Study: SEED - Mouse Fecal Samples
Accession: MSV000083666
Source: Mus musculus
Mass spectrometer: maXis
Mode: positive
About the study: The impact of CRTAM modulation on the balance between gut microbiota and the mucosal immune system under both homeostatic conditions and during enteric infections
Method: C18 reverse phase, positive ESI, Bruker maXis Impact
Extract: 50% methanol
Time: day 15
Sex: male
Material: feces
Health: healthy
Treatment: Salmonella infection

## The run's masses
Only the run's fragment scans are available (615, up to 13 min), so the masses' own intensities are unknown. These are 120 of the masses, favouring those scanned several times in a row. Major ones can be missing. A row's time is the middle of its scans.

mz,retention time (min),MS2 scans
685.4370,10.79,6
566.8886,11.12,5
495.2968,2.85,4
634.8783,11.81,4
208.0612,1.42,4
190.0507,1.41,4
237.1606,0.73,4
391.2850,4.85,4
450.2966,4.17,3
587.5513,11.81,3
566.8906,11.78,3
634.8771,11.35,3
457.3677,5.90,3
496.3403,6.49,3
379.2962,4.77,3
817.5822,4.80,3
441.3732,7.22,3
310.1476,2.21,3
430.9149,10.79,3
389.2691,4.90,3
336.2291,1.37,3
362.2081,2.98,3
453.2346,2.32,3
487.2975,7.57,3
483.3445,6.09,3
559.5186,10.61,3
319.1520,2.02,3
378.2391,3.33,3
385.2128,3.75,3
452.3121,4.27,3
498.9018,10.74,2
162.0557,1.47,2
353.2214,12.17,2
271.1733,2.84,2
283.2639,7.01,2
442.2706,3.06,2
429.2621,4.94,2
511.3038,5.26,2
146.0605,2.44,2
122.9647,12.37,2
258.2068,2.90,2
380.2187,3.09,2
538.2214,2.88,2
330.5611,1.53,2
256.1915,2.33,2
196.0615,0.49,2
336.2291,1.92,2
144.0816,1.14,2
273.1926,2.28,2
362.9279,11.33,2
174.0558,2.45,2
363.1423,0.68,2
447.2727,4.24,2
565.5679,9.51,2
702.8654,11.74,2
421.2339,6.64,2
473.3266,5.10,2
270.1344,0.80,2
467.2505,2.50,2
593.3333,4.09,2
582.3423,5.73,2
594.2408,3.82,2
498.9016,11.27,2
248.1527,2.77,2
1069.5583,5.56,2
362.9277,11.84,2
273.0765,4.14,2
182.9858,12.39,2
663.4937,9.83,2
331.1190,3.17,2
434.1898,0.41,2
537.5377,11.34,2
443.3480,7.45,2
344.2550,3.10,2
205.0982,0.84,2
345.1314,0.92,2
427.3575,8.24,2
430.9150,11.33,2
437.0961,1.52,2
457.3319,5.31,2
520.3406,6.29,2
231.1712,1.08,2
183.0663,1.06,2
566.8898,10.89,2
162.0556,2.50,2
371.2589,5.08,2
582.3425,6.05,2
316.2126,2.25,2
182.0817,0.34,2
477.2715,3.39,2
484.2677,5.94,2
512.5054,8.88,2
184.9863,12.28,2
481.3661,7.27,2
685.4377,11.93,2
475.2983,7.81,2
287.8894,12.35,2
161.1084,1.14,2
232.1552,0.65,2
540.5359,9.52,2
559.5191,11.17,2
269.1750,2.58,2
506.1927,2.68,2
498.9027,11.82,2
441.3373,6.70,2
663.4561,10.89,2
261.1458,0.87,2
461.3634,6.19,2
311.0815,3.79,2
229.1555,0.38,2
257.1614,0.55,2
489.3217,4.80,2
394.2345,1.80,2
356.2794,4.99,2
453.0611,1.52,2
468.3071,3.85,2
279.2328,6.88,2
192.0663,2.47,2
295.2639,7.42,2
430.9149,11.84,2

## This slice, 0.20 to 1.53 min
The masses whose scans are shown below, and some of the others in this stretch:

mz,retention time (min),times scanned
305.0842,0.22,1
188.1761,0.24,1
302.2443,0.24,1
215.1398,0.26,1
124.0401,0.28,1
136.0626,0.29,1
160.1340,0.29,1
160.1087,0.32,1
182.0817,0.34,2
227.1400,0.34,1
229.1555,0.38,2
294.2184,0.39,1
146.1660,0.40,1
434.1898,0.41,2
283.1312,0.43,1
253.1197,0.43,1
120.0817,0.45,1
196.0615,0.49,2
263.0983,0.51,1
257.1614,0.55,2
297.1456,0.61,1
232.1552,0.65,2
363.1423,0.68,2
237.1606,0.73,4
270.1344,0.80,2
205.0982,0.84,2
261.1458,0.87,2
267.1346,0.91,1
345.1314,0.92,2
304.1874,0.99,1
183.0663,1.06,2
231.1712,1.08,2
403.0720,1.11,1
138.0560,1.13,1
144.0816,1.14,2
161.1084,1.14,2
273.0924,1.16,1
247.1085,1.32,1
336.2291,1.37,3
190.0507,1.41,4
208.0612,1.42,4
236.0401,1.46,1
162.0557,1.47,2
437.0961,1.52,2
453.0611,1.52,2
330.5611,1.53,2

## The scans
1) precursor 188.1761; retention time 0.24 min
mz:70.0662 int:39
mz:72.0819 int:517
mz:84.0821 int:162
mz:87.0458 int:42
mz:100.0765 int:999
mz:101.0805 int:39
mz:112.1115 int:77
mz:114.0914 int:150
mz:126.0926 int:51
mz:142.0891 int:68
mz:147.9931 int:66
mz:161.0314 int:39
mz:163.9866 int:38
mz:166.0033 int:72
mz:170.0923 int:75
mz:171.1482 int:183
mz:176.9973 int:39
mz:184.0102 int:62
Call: Ion C9H22N3O+, likely [M+H]+ of C9H21N3O; structure open. A better scan would help confirm this.
Assigned peaks:
  72.0819 = C4H10N+ (C5H12N2O lost)
  84.0821 = C5H10N+ (C4H12N2O lost)
  100.0765 = C5H10NO+ (C4H12N2 lost)
  114.0914 = C6H12NO+ (C3H10N2 lost)
Possible structures for C9H21N3O [M+H]+ (probability):
  0.21 N1-Acetylspermidine, CC(=O)NCCCNCCCCN
  0.79 not listed

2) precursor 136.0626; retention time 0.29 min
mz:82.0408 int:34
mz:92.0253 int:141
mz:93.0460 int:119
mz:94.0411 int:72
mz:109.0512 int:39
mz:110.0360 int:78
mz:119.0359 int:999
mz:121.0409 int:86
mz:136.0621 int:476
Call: [M+H]+, C5H5N5, Nc1ncnc2[nH]cnc12, Adenine [level 2].
Assigned peaks:
  82.0408 = C3H4N3+ (C2H2N2 lost)
  92.0253 = C4H2N3+ (CH4N2 lost)
  94.0411 = C4H4N3+ (CH2N2 lost)
  109.0512 = C4H5N4+ (HCN lost)
  119.0359 = C5H3N4+ (NH3 lost)
  136.0621 = C5H6N5+ precursor

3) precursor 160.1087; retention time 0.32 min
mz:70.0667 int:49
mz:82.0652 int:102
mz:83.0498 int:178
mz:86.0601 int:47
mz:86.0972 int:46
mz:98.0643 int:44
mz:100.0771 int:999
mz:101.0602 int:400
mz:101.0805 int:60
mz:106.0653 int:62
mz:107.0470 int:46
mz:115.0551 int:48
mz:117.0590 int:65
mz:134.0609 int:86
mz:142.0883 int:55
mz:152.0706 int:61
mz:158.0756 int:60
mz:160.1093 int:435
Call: Ion formula probably C6H14N3O2+. The call may need more than this one scan.
Assigned peaks:
  82.0652 = C5H8N+ (CH6N2O2 lost)
  83.0498 = C5H7O+ (CH7N3O lost)
  86.0601 = C4H8NO+ (C2H6N2O lost)
  86.0972 = C5H12N+ (CH2N2O2 lost)
  100.0771 = C5H10NO+ (CH4N2O lost)
  101.0602 = C5H9O2+ (CH5N3 lost)
  160.1093 = C6H14N3O2+ precursor
Possible structures for C6H13N3O2 [M+H]+ (probability):
  0.31 delta-guanidinovaleric acid, N=C(N)NCCCCC(=O)O
  0.69 not listed

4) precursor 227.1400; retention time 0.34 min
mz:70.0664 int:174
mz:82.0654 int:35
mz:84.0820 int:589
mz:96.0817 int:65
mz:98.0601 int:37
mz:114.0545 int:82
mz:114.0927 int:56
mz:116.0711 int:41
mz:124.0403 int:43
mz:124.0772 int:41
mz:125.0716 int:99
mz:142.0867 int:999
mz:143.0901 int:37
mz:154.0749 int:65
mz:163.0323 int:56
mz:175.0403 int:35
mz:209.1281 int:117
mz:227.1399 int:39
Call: Ion C11H19N2O3+, likely [M+H]+ of C11H18N2O3; structure open.
Assigned peaks:
  70.0664 = C4H8N+ (C7H11NO3 lost)
  84.0820 = C5H10N+ (C6H9NO3 lost)
  96.0817 = C6H10N+ (C5H9NO3 lost)
  114.0545 = C5H8NO2+ (C6H11NO lost)
  114.0927 = C6H12NO+ (C5H7NO2 lost)
  116.0711 = C5H10NO2+ (C6H9NO lost)
  124.0403 = C6H6NO2+ (C5H13NO lost)
  124.0772 = C7H10NO+ (C4H9NO2 lost)
  125.0716 = C6H9N2O+ (C5H10O2 lost)
  142.0867 = C7H12NO2+ (C4H7NO lost)
  209.1281 = C11H17N2O2+ (H2O lost)
  227.1399 = C11H19N2O3+ precursor
Possible structures for C11H18N2O3 [M+H]+ (probability):
  0.06 C=CCNC(C)C(=O)N1CCCC1C(=O)O
  0.04 N-cyclopropyl-1-(2-methoxyacetyl)pyrrolidine-2-carboxamide, COCC(=O)N1CCCC1C(=O)NC1CC1
  0.90 not listed

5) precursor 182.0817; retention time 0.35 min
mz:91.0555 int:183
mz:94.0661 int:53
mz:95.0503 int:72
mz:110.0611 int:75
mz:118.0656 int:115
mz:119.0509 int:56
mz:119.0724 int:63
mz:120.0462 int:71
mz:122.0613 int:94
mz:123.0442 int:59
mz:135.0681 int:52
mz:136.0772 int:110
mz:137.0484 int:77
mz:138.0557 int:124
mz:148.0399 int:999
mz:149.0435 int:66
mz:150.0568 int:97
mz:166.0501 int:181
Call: Ion C9H12NO3+, likely [M+H]+ of C9H11NO3; structure open.
Assigned peaks:
  91.0555 = C7H7+ (C2H5NO3 lost)
  94.0661 = C6H8N+ (C3H4O3 lost)
  95.0503 = C6H7O+ (C3H5NO2 lost)
  110.0611 = C6H8NO+ (C3H4O2 lost)
  118.0656 = C8H8N+ (CH2O2 + H2O lost)
  119.0509 = C8H7O+ (CH5NO2 lost)
  120.0462 = C7H6NO+ (C2H6O2 lost)
  122.0613 = C7H8NO+ (C2H4O2 lost)
  123.0442 = C7H7O2+ (C2H5NO lost)
  136.0772 = C8H10NO+ (CH2O2 lost)
  138.0557 = C7H8NO2+ (C2H4O lost)
  148.0399 = C8H6NO2+
  150.0568 = C8H8NO2+ (CH4O lost)
  166.0501 = C8H8NO3+ (CH4 lost)

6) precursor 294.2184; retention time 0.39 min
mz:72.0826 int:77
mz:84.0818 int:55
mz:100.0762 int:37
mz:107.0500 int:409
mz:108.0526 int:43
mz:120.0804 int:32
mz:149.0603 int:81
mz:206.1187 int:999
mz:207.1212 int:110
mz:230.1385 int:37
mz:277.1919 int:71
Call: Ion formula C16H28N3O2+; adduct and structure open.
Assigned peaks:
  84.0818 = C5H10N+
  107.0500 = C7H7O+ (C9H21N3O lost)
  149.0603 = C9H9O2+ (C7H19N3 lost)
  206.1187 = C12H16NO2+ (C4H12N2 lost)
  277.1919 = C16H25N2O2+ (NH3 lost)

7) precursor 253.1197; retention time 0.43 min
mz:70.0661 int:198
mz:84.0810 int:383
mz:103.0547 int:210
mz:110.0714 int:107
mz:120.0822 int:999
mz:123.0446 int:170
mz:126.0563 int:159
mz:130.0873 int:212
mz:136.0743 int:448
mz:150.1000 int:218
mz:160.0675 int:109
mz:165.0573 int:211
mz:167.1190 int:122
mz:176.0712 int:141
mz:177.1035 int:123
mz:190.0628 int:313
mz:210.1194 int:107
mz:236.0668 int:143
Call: Ion formula probably C12H17N2O4+.
Assigned peaks:
  70.0661 = C4H8N+ (C8H9NO4 lost)
  84.0810 = C5H10N+ (C7H7NO4 lost)
  103.0547 = C8H7+ (C4H10N2O4 lost)
  120.0822 = C8H10N+ (C4H7NO4 lost)
  123.0446 = C7H7O2+ (C5H10N2O2 lost)
  126.0563 = C6H8NO2+ (C6H9NO2 lost)
  130.0873 = C6H12NO2+ (C6H5NO2 lost)
  165.0573 = C12H7N+•
  167.1190 = C9H15N2O+ (C3H2O3 lost)
  176.0712 = C10H10NO2+ (C2H7NO2 lost)
  177.1035 = C10H13N2O+ (C2H4O3 lost)
  190.0628 = C11H10O3+•

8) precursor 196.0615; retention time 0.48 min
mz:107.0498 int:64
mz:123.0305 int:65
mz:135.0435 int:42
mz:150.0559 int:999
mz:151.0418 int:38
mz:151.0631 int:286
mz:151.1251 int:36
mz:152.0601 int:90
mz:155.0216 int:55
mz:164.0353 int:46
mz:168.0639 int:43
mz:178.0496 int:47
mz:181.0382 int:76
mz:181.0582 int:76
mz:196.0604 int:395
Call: Ion formula probably C9H10NO4+. The call may need more than this one scan.
Assigned peaks:
  107.0498 = C7H7O+ (C2H3NO3 lost)
  150.0559 = C8H8NO2+ (CH2O2 lost)
  151.0631 = C8H9NO2+•
  164.0353 = C8H6NO3+ (CH4O lost)
  196.0604 = C9H10NO4+ precursor

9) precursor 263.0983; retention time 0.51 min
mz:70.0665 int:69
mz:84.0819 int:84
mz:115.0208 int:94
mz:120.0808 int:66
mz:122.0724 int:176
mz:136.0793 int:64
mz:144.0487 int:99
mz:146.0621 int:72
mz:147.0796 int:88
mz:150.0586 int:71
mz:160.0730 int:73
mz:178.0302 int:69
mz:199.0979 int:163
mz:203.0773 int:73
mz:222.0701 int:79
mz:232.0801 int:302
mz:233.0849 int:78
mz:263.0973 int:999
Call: Thiochrome, CC1=C(CCO)SC2=Nc3nc(C)ncc3CN21; C12H14N4OS, [M+H]+. No standard was run.
Assigned peaks:
  70.0665 = C4H8N+ (C8H7N3OS lost)
  84.0819 = C5H10N+ (C7H5N3OS lost)
  120.0808 = C8H10N+ (C4H5N3OS lost)
  122.0724 = C6H8N3+ (C6H7NOS lost)
  144.0487 = C6H10NOS+ (C6H5N3 lost)
  147.0796 = C8H9N3+•
  199.0979 = C11H11N4+ (CH4OS lost)
  222.0701 = C10H12N3OS+ (C2H3N lost)
  232.0801 = C11H12N4S+•
  263.0973 = C12H15N4OS+ precursor
Possible structures for C12H14N4OS [M+H]+ (probability):
  1.00 Thiochrome, CC1=C(CCO)SC2=Nc3nc(C)ncc3CN21
  0.00 not listed

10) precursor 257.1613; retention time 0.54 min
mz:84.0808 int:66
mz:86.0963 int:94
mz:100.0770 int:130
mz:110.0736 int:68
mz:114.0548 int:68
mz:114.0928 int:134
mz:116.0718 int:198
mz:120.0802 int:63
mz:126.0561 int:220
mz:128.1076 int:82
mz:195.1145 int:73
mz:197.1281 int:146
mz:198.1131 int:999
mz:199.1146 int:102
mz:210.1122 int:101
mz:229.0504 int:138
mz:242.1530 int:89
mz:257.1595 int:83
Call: Ion formula probably C11H21N4O3+. A better scan would help confirm this.
Assigned peaks:
  84.0808 = C5H10N+ (C6H11N3O3 lost)
  86.0963 = C5H12N+ (C6H9N3O3 lost)
  100.0770 = C5H10NO+ (C6H11N3O2 lost)
  114.0548 = C5H8NO2+ (C6H13N3O lost)
  114.0928 = C6H12NO+ (C5H9N3O2 lost)
  116.0718 = C5H10NO2+ (C6H11N3O lost)
  126.0561 = C6H8NO2+ (C5H13N3O lost)
  128.1076 = C7H14NO+ (C4H7N3O2 lost)
  195.1145 = C10H15N2O2+ (CH6N2O lost)
  198.1131 = C10H16NO3+ (CH5N3 lost)
  257.1595 = C11H21N4O3+ precursor
Possible structures for C11H20N4O3 [M+H]+ (probability):
  0.11 NC(N)=NCCCCC(=O)N1CCCC1C(=O)O (in silico)
  0.89 not listed

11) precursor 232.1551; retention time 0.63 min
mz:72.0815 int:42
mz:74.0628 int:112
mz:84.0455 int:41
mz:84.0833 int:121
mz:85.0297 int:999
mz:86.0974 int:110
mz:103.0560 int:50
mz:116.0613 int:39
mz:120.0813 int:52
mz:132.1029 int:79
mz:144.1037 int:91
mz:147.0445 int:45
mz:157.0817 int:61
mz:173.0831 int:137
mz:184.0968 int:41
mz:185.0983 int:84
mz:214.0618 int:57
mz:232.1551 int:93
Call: [M+H]+ of CAR 4:0, C11H21NO4 (rule-based lipid annotation).
Assigned peaks:
  72.0815 = C4H10N+ (C7H12O4 lost)
  84.0455 = C4H6NO+ (C7H16O3 lost)
  85.0297 = C4H5O2+ (C7H17NO2 lost)
  86.0974 = C5H12N+ (C6H10O4 lost)
  120.0813 = C8H10N+
  132.1029 = C6H14NO2+ (C5H8O2 lost)
  144.1037 = C7H14NO2+ (C4H8O2 lost)
  173.0831 = C8H13O4+ (C3H9N lost)
  184.0968 = C9H14NO3+
  232.1551 = C11H22NO4+ precursor

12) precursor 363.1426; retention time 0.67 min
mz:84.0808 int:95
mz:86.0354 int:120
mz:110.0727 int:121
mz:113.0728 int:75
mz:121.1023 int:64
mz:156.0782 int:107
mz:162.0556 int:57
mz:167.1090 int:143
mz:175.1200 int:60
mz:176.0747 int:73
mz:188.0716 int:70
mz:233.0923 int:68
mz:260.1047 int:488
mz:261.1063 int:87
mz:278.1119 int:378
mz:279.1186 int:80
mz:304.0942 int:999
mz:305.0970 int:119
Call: Small ions: 121.1023 C9H13+, 113.0728 C5H9N2O+, 84.0808 C5H10N+.

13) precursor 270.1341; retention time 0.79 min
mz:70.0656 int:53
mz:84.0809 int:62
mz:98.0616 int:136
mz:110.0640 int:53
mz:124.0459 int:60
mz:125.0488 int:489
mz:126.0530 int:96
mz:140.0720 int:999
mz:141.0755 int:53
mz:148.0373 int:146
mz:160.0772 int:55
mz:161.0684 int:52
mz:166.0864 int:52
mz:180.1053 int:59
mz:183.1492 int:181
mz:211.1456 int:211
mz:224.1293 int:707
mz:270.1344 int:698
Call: Ion formula probably C13H20NO5+.
Assigned peaks:
  70.0656 = C4H8N+
  84.0809 = C5H10N+ (C8H10O5 lost)
  98.0616 = C5H8NO+ (C8H12O4 lost)
  125.0488 = C6H7NO2+•
  140.0720 = C7H10NO2+ (C6H10O3 lost)
  160.0772 = C10H10NO+
  166.0864 = C9H12NO2+ (C4H8O3 lost)
  224.1293 = C12H18NO3+ (CH2O2 lost)
  270.1344 = C13H20NO5+ precursor

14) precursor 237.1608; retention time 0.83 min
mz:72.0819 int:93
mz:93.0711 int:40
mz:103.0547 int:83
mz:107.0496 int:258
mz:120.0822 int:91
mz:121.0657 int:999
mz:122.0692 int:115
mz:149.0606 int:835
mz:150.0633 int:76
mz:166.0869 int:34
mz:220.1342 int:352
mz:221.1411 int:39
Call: Ion C13H21N2O2+, likely [M+H]+ of C13H20N2O2; structure open. Likely class: Benzene and substituted derivatives.
Assigned peaks:
  72.0819 = C4H10N+ (C9H11NO2 lost)
  93.0711 = C7H9+ (C6H12N2O2 lost)
  103.0547 = C8H7+ (C5H14N2O2 lost)
  107.0496 = C7H7O+ (C6H14N2O lost)
  120.0822 = C8H10N+ (C5H11NO2 lost)
  121.0657 = C8H9O+ (C5H12N2O lost)
  149.0606 = C9H9O2+ (C4H12N2 lost)
  220.1342 = C13H18NO2+ (NH3 lost)
Possible structures for C13H20N2O2 [M+H]+ (probability):
  0.17 NCCCCNC(=O)CCc1cccc(O)c1 (in silico)
  0.05 N-(4-aminobutyl)-3-(2-hydroxyphenyl)propanamide, NCCCCNC(=O)CCc1ccccc1O
  0.78 not listed

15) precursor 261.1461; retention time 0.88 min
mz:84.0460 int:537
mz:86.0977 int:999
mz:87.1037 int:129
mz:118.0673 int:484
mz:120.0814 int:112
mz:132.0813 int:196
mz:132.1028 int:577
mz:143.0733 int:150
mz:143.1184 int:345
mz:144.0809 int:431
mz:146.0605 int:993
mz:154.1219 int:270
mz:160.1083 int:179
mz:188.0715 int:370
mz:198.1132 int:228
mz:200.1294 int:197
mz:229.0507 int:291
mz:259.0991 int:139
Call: Ion formula probably C11H21N2O5+.
Assigned peaks:
  84.0460 = C4H6NO+ (C7H15NO4 lost)
  86.0977 = C5H12N+ (C6H9NO5 lost)
  120.0814 = C8H10N+
  132.0813 = C9H10N+
  132.1028 = C6H14NO2+ (C5H7NO3 lost)
  143.0733 = C10H9N+•
  143.1184 = C7H15N2O+ (C4H6O4 lost)
  144.0809 = C10H10N+
  146.0605 = C9H8NO+
  198.1132 = C10H16NO3+ (CH5NO2 lost)
  200.1294 = C10H18NO3+ (CH3NO2 lost)
Possible structures for C11H20N2O5 [M+H]+ (probability):
  0.21 gamma-Glu-Ile, CCC(C)C(NC(=O)CCC(N)C(=O)O)C(=O)O
  0.07 2-[[(4S)-4-amino-4-carboxybutanoyl]amino]hexanoic acid, CCCCC(NC(=O)CCC(N)C(=O)O)C(=O)O
  0.05 gamma-Glutamylleucine, CC(C)CC(NC(=O)CCC(N)C(=O)O)C(=O)O
  0.67 not listed

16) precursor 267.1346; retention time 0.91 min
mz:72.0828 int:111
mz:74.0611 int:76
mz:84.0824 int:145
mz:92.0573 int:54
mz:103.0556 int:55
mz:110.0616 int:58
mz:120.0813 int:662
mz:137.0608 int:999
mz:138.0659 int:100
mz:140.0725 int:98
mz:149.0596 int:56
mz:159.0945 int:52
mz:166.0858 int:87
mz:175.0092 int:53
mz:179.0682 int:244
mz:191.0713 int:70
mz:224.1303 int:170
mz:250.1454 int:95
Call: Ion formula probably C13H19N2O4+. A better scan would help confirm this.
Assigned peaks:
  74.0611 = C3H8NO+ (C10H11NO3 lost)
  84.0824 = C5H10N+ (C8H9NO4 lost)
  103.0556 = C8H7+ (C5H12N2O4 lost)
  110.0616 = C6H8NO+ (C7H11NO3 lost)
  120.0813 = C8H10N+ (C5H9NO4 lost)
  137.0608 = C8H9O2+ (C5H10N2O2 lost)
  140.0725 = C7H10NO2+ (C6H9NO2 lost)
  149.0596 = C9H9O2+ (C4H10N2O2 lost)
  191.0713 = C11H11O3+ (C2H8N2O lost)
  224.1303 = C12H18NO3+ (HNCO lost)

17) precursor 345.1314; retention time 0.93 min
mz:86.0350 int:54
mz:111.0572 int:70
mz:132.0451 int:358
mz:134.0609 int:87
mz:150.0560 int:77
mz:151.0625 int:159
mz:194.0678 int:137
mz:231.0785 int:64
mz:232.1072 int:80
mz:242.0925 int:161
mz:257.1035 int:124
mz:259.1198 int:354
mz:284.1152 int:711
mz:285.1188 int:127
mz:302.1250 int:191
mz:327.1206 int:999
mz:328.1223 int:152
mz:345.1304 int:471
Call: Precursor loses H2O to 327.1206, HNCO to 302.1250. Candidate ion formulas, none certain: C14H21N2O8+, score 0.31.

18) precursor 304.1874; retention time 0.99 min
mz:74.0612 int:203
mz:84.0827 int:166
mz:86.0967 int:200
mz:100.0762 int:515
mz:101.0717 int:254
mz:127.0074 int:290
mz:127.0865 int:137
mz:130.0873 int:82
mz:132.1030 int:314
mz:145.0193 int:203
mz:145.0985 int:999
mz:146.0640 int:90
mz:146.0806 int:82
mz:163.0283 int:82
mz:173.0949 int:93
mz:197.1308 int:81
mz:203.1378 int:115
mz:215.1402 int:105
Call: Ion C13H26N3O5+, likely [M+H]+ of C13H25N3O5; structure open.
Assigned peaks:
  74.0612 = C3H8NO+
  86.0967 = C5H12N+
  100.0762 = C5H10NO+
  101.0717 = C4H9N2O+
  127.0865 = C6H11N2O+ (C7H15NO4 lost)
  130.0873 = C6H12NO2+ (C7H14N2O3 lost)
  132.1030 = C6H14NO2+ (C7H12N2O3 lost)
  145.0985 = C6H13N2O2+ (C7H13NO3 lost)
  197.1308 = C10H17N2O2+ (C3H9NO3 lost)
  215.1402 = C10H19N2O3+ (C3H7NO2 lost)
Possible structures for C13H25N3O5 [M+H]+ (probability):
  0.10 Thr-Ala-Leu, CC(C)CC(NC(=O)C(C)NC(=O)C(N)C(C)O)C(=O)O
  0.10 Thr-Ala-Ile, CCC(C)C(NC(=O)C(C)NC(=O)C(N)C(C)O)C(=O)O
  0.80 not listed

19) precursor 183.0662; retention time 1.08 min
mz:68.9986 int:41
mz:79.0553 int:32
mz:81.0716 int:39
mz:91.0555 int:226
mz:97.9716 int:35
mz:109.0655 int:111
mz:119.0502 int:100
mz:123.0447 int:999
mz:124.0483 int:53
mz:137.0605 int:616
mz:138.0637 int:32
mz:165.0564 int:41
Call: Ion C9H11O4+, likely [M+H]+ of C9H10O4; structure open. Likely class: Phenylpropanoic acids.
Assigned peaks:
  68.9986 = C3HO2+ (C6H10O2 lost)
  91.0555 = C7H7+ (C2H4O4 lost)
  109.0655 = C7H9O+ (C2H2O3 lost)
  119.0502 = C8H7O+ (CH2O2 + H2O lost)
  123.0447 = C7H7O2+ (C2H4O2 lost)
  137.0605 = C8H9O2+ (CH2O2 lost)
  165.0564 = C9H9O3+ (H2O lost)
Possible structures for C9H10O4 [M+H]+ (probability):
  0.29 3,5-Dihydroxyphenylpropionoic acid, O=C(O)CCc1cc(O)cc(O)c1
  0.03 O=C(O)CCC1=CC(=O)C(O)C=C1 (in silico)
  0.03 Hydroxyphenyllactic acid, O=C(O)C(O)Cc1ccc(O)cc1
  0.65 not listed

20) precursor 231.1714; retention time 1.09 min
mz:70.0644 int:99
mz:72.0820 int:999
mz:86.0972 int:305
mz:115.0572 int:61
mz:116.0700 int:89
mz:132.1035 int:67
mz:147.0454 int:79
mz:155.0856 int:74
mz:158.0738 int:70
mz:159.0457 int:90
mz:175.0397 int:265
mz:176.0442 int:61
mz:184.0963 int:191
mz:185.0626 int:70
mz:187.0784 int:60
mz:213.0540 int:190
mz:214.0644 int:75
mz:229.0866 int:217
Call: Ion C11H23N2O3+, likely [M+H]+ of C11H22N2O3; structure open.
Assigned peaks:
  70.0644 = C4H8N+ (C7H15NO3 lost)
  72.0820 = C4H10N+ (C7H13NO3 lost)
  86.0972 = C5H12N+ (C6H11NO3 lost)
  132.1035 = C6H14NO2+ (C5H9NO lost)
Possible structures for C11H22N2O3 [M+H]+ (probability):
  0.08 Valylleucine, CC(C)CC(NC(=O)C(N)C(C)C)C(=O)O
  0.04 ValylIsoleucine, CCC(C)C(NC(=O)C(N)C(C)C)C(=O)O
  0.88 not listed

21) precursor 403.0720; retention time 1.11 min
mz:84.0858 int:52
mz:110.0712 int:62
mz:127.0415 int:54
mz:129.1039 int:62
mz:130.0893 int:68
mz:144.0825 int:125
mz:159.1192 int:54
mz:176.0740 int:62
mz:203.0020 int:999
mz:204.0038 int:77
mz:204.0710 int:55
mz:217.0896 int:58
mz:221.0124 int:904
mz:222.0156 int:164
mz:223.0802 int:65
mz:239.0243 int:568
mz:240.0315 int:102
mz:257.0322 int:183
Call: Small ions: 144.0825 C10H10N+, 129.1039 C6H13N2O+. Candidate ion formulas, none certain: C17H15N4O6S+, score 0.31.

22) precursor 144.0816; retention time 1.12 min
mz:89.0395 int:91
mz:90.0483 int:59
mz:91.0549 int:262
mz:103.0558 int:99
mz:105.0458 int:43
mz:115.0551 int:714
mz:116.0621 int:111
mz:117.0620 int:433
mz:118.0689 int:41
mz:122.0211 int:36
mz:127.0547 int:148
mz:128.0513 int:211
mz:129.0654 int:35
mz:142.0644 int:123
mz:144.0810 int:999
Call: Ion formula C10H10N+; adduct and structure open.
Assigned peaks:
  89.0395 = C7H5+ (C3H5N lost)
  91.0549 = C7H7+ (C3H3N lost)
  103.0558 = C8H7+ (C2H3N lost)
  115.0551 = C9H7+ (CH3N lost)
  116.0621 = C9H8+•
  127.0547 = C10H7+ (NH3 lost)
  128.0513 = C9H6N+ (CH4 lost)
  144.0810 = C10H10N+ precursor

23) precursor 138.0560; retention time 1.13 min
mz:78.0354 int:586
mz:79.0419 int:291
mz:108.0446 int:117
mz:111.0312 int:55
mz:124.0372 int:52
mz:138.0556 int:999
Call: Ion formula C7H8NO2+; adduct and structure open. Likely class: Pyridines and derivatives.
Assigned peaks:
  78.0354 = C5H4N+ (C2H4O2 lost)
  79.0419 = C5H5N+•
  108.0446 = C6H6NO+ (CH2O lost)
  138.0556 = C7H8NO2+ precursor

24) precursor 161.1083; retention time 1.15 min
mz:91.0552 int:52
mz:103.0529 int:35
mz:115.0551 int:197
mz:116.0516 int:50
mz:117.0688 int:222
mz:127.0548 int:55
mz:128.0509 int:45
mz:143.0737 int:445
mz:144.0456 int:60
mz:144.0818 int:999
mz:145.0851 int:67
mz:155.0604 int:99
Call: [M+H]+ of C10H12N2, probably Tryptamine, NCCc1c[nH]c2ccccc12.
Assigned peaks:
  91.0552 = C7H7+ (C3H6N2 lost)
  115.0551 = C9H7+ (CH6N2 lost)
  143.0737 = C10H9N+•
  144.0818 = C10H10N+ (NH3 lost)
Possible structures for C10H12N2 [M+H]+ (probability):
  0.83 Tryptamine, NCCc1c[nH]c2ccccc12
  0.17 not listed

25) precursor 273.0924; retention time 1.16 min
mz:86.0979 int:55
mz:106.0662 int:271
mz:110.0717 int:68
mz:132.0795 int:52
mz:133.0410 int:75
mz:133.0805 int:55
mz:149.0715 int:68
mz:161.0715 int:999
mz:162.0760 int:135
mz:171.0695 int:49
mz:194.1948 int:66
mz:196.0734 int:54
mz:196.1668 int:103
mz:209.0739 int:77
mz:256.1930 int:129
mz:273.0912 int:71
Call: Small ions: 106.0662 C7H8N+, 86.0979 C5H12N+.

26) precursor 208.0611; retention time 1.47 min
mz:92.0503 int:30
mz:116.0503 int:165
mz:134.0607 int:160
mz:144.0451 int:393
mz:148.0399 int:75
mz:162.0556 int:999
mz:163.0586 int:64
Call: Ion C10H10NO4+, likely [M+H]+ of C10H9NO4; structure open.
Assigned peaks:
  116.0503 = C8H6N+ (C2H4O4 lost)
  134.0607 = C8H8NO+ (C2H2O3 lost)
  144.0451 = C9H6NO+ (CH2O2 + H2O lost)
  148.0399 = C8H6NO2+ (C2H4O2 lost)
  162.0556 = C9H8NO2+ (CH2O2 lost)
Possible structures for C10H9NO4 [M+H]+ (probability):
  0.14 2-(7-hydroxy-2-oxo-1,3-dihydroindol-3-yl)acetic acid, O=C(O)CC1C(=O)Nc2c(O)cccc21
  0.05 2-(6-hydroxy-2-oxo-1,3-dihydroindol-3-yl)acetic acid, O=C(O)CC1C(=O)Nc2cc(O)ccc21
  0.03 2-(5-hydroxy-2-oxo-1,3-dihydroindol-3-yl)acetic acid, O=C(O)CC1C(=O)Nc2ccc(O)cc21 (in silico)
  0.78 not listed

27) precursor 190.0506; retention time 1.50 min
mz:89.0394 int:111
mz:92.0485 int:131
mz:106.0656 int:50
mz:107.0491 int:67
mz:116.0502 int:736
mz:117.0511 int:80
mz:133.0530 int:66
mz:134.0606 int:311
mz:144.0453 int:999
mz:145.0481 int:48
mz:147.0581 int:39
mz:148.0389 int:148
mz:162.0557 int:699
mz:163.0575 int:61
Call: Elutes with scan 26, and together they fit one molecule, C10H9NO4, as [M+H]+ there and [M+H-H2O]+ here. That would make the ion C10H8NO3+.
Assigned peaks:
  89.0394 = C7H5+ (C3H3NO3 lost)
  106.0656 = C7H8N+ (C3O3 lost)
  107.0491 = C7H7O+ (C3HNO2 lost)
  116.0502 = C8H6N+ (C2H2O3 lost)
  134.0606 = C8H8NO+ (C2O2 lost)
  144.0453 = C9H6NO+ (CH2O2 lost)
  162.0557 = C9H8NO2+ (CO lost)

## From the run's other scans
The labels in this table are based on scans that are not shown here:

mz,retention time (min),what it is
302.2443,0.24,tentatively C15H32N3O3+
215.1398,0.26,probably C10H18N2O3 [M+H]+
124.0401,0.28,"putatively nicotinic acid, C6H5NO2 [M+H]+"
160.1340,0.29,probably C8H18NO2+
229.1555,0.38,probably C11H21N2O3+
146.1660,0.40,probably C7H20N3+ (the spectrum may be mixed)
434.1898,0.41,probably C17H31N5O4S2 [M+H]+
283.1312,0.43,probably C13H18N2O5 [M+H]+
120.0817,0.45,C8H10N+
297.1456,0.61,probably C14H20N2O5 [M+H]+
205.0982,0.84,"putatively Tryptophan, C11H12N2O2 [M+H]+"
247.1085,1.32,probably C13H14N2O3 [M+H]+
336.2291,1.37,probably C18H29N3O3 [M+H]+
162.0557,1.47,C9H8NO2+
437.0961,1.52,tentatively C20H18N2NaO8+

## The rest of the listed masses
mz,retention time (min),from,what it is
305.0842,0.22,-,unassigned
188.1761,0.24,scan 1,probably C9H21N3O [M+H]+
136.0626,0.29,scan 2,"putatively Adenine, C5H5N5 [M+H]+"
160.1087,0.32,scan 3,tentatively C6H14N3O2+
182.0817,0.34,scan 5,probably C9H11NO3 [M+H]+
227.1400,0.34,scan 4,probably C11H18N2O3 [M+H]+
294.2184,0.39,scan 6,C16H28N3O2+
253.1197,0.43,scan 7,tentatively C12H17N2O4+
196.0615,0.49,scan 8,tentatively C9H10NO4+
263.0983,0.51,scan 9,"Thiochrome, C12H14N4OS [M+H]+"
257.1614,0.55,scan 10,tentatively C11H21N4O3+
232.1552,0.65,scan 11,"CAR 4:0, C11H21NO4 [M+H]+"
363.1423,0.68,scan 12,unassigned
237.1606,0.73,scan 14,probably C13H20N2O2 [M+H]+
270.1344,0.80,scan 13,tentatively C13H20NO5+
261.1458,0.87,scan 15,tentatively C11H21N2O5+
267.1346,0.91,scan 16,tentatively C13H19N2O4+
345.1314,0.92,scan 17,unassigned
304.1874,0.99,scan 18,probably C13H25N3O5 [M+H]+
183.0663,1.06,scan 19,probably C9H10O4 [M+H]+
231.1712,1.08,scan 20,probably C11H22N2O3 [M+H]+
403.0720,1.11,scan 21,unassigned
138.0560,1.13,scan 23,C7H8NO2+
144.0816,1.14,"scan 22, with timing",probably [M+H-NH3]+ of the molecule that gives 161.1084 (likely Tryptamine)
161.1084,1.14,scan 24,"likely Tryptamine, C10H12N2 [M+H]+"
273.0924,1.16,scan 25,unassigned
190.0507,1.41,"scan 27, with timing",probably [M+H-H2O]+ of the molecule that gives 208.0612 (C10H9NO4)
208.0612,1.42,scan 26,probably C10H9NO4 [M+H]+
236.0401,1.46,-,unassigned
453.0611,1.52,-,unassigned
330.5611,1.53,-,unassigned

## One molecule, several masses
- At 1.14 min, 2 masses probably come from one molecule, likely Tryptamine (C10H12N2): 161.1084 [M+H]+ and 144.0816 [M+H-NH3]+.
- At 1.42 min, 2 masses probably come from one molecule, C10H9NO4: 208.0612 [M+H]+ and 190.0507 [M+H-H2O]+.